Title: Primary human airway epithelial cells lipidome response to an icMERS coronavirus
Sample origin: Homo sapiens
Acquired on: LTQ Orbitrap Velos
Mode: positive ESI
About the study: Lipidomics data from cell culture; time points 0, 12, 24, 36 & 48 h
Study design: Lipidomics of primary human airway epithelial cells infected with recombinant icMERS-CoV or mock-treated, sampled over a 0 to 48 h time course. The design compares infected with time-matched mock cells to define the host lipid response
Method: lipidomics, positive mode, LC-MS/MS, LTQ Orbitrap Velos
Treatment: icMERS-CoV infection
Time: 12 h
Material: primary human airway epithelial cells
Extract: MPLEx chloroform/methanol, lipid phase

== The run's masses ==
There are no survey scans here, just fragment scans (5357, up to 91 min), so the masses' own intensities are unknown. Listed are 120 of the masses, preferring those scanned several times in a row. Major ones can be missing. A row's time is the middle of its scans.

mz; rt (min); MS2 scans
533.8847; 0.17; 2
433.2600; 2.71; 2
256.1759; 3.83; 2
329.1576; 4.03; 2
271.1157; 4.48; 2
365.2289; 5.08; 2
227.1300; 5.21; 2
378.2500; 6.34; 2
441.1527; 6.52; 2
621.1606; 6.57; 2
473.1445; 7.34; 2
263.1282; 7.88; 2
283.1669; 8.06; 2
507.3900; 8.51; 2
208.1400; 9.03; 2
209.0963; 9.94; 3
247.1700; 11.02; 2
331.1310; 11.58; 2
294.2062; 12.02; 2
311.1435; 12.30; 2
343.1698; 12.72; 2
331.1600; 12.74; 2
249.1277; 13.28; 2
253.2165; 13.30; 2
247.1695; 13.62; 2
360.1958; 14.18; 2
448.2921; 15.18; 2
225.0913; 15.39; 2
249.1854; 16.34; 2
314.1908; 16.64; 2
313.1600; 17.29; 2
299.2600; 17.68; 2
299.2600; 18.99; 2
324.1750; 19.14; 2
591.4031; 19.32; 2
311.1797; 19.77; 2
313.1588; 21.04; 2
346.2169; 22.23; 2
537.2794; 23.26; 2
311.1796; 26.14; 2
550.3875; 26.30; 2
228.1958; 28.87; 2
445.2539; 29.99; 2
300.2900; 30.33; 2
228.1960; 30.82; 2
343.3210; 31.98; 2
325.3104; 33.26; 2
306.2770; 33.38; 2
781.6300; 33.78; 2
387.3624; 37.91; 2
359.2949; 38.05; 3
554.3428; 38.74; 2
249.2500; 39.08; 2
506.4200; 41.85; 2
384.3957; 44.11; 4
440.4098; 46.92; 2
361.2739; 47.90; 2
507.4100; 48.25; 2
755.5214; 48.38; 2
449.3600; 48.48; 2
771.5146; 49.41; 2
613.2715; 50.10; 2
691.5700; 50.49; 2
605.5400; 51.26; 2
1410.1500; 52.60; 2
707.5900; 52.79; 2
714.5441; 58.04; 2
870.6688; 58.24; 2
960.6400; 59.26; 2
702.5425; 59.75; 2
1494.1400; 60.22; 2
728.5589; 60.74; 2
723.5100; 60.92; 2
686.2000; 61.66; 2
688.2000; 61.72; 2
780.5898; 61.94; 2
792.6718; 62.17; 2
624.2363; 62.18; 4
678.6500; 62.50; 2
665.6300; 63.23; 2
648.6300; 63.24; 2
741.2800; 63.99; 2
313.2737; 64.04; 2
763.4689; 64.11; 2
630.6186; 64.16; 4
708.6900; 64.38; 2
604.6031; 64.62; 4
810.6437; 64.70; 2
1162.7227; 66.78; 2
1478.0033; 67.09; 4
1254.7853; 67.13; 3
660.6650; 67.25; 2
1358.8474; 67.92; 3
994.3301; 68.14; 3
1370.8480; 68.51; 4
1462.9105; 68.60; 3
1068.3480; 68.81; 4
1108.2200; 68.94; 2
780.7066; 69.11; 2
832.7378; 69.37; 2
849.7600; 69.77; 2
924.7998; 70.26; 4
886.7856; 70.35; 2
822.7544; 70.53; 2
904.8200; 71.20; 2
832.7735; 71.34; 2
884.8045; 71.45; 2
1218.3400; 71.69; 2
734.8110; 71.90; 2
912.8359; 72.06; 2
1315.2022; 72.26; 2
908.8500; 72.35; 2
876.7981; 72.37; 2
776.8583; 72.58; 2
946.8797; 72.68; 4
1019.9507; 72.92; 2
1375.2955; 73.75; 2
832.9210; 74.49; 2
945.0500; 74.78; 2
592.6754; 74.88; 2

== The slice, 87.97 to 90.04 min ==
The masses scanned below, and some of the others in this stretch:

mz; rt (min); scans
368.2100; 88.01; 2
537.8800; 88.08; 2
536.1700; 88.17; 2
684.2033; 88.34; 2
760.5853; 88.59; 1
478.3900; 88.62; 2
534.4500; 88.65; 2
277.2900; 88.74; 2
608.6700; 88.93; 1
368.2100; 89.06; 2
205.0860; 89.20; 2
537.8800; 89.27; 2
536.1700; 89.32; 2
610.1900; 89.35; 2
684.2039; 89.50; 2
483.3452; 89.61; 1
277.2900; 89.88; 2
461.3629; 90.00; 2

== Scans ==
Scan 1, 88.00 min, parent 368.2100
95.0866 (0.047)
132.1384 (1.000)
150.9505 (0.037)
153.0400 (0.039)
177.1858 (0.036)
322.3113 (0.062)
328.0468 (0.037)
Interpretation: Small ions: 132.1384 C7H18NO+. Formula candidates: C16H34NO6S+, score 0.10. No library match.

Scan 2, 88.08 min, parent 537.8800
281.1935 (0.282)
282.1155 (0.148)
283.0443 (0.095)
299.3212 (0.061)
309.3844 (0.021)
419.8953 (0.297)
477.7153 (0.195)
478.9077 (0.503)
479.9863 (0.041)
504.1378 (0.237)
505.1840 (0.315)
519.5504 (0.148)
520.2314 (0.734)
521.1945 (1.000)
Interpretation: Likely inorganic or metal-containing ion. This scan alone may not settle the call. Estimated probability 0.78.

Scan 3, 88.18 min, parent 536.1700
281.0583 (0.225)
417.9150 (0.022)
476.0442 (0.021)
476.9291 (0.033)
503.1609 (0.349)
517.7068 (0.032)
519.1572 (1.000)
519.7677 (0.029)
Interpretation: Likely siloxane background ion. This scan alone may not settle the call. Estimated probability 0.93.

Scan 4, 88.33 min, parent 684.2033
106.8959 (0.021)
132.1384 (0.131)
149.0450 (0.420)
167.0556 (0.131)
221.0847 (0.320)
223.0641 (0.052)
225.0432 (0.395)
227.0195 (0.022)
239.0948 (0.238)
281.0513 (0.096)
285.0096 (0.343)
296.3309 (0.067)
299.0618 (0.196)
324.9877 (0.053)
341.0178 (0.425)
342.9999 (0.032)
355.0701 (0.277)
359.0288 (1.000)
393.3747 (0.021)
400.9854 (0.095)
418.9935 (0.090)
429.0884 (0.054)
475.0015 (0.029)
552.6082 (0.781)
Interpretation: Likely siloxane background ion. Estimated probability 0.95.

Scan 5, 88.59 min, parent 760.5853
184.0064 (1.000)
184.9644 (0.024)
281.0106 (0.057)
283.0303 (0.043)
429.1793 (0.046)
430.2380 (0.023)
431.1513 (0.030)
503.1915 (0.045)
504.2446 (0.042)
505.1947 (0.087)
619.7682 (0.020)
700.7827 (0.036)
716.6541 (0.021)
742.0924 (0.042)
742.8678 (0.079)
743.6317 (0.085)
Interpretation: The ion is C42H83NO8P+. Estimated probability 0.93. Likely class: Glycerophospholipids.

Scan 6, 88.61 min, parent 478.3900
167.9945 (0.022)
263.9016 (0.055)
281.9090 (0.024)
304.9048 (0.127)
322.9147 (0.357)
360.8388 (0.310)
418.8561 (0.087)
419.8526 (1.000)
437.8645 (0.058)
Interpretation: Best ion formula, uncertain: C29H52NO4+. This scan alone may not settle the call. Much of the strong signal is not assigned to this ion.

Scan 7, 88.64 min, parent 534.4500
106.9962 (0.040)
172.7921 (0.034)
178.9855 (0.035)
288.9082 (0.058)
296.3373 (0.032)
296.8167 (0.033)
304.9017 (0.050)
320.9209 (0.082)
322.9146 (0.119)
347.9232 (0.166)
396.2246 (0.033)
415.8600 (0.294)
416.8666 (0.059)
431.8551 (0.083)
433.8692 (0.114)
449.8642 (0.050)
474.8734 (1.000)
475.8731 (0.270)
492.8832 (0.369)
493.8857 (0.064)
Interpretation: Best ion formula, uncertain: C33H60NO4+. This scan alone may not settle the call.

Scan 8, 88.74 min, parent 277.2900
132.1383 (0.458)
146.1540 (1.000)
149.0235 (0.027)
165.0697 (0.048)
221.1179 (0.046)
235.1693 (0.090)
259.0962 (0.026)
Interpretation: No confident formula. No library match.

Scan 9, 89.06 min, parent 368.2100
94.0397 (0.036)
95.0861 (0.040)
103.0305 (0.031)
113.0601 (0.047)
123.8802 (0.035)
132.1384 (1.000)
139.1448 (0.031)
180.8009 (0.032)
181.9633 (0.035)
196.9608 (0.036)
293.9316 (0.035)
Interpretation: Small ions: 132.1384 C7H18NO+. Formula candidates: C19H31ClN3O2+, score 0.18. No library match.

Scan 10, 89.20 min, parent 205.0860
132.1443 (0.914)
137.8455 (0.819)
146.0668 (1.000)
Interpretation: Best ion formula, uncertain: C12H13O3+.

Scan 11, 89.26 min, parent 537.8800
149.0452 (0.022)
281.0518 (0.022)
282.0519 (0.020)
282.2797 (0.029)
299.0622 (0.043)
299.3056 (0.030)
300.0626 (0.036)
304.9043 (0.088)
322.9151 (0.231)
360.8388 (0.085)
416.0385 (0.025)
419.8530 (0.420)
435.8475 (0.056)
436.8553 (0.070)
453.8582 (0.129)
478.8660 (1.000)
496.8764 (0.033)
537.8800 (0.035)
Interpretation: Likely inorganic or metal-containing ion. Estimated probability 0.80.

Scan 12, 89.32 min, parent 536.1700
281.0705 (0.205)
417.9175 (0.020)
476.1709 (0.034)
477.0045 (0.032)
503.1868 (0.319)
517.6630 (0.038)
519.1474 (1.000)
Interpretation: Likely siloxane background ion. This scan alone may not settle the call. Estimated probability 0.93.

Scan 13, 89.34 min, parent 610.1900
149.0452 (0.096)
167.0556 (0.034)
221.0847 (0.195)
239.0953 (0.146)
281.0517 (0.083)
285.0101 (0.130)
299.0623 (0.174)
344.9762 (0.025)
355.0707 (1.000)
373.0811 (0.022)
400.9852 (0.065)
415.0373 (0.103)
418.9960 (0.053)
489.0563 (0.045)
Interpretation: Likely siloxane background ion. Estimated probability 0.95.

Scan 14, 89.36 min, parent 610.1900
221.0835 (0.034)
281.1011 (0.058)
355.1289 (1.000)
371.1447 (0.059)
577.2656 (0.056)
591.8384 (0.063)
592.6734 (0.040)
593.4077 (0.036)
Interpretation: Formula candidates: C29H33NNaO12+, score 0.09. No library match.

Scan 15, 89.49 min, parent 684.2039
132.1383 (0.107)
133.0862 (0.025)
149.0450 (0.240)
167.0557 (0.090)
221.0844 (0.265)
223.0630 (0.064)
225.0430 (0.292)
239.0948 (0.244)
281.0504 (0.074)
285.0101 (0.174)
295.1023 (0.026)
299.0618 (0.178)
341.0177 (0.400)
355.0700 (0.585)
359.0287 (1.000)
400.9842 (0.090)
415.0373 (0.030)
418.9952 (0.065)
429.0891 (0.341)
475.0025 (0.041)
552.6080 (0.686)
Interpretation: Likely siloxane background ion. Estimated probability 0.95.

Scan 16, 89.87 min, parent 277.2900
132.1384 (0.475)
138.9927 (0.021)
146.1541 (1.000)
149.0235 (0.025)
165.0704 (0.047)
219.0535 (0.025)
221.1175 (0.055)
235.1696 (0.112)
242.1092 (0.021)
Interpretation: No confident formula. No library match.

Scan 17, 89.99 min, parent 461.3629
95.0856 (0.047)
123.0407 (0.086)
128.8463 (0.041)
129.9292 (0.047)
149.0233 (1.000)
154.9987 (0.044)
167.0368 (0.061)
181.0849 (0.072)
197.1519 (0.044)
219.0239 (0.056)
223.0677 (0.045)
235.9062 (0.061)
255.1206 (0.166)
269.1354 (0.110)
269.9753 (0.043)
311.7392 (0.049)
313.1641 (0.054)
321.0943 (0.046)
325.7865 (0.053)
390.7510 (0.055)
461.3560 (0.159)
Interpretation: Best ion formula, uncertain: C29H49O4+. The call may need more than this one scan. Estimated probability 0.60.
Peak formulas, by exact mass: m/z 149.0233 C8H5O3+; m/z 95.0856 C7H11+

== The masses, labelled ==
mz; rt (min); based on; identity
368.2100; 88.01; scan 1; unknown
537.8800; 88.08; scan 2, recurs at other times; probably an inorganic or metal-containing ion (perhaps background, or a peak's tail)
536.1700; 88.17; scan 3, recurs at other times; probably a siloxane background ion (perhaps background, or a peak's tail)
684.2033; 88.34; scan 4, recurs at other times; probably a siloxane background ion (perhaps background, or a peak's tail)
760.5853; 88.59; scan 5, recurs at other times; C42H83NO8P+ (perhaps background, or a peak's tail)
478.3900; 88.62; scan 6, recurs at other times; tentatively C29H52NO4+ (the spectrum may be mixed) (perhaps background, or a peak's tail)
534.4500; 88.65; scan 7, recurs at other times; tentatively C33H60NO4+ (perhaps background, or a peak's tail)
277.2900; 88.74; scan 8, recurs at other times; unknown (perhaps background, or a peak's tail)
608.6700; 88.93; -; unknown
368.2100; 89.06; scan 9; unknown
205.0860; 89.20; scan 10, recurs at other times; tentatively C12H13O3+ (perhaps background, or a peak's tail)
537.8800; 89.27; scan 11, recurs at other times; probably an inorganic or metal-containing ion (perhaps background, or a peak's tail)
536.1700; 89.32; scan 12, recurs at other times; probably a siloxane background ion (perhaps background, or a peak's tail)
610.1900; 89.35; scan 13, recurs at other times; probably a siloxane background ion (perhaps background, or a peak's tail)
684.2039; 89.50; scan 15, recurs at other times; probably a siloxane background ion (perhaps background, or a peak's tail)
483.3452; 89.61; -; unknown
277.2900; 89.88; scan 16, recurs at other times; unknown (perhaps background, or a peak's tail)
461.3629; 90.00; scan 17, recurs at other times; tentatively C29H49O4+ (perhaps background, or a peak's tail)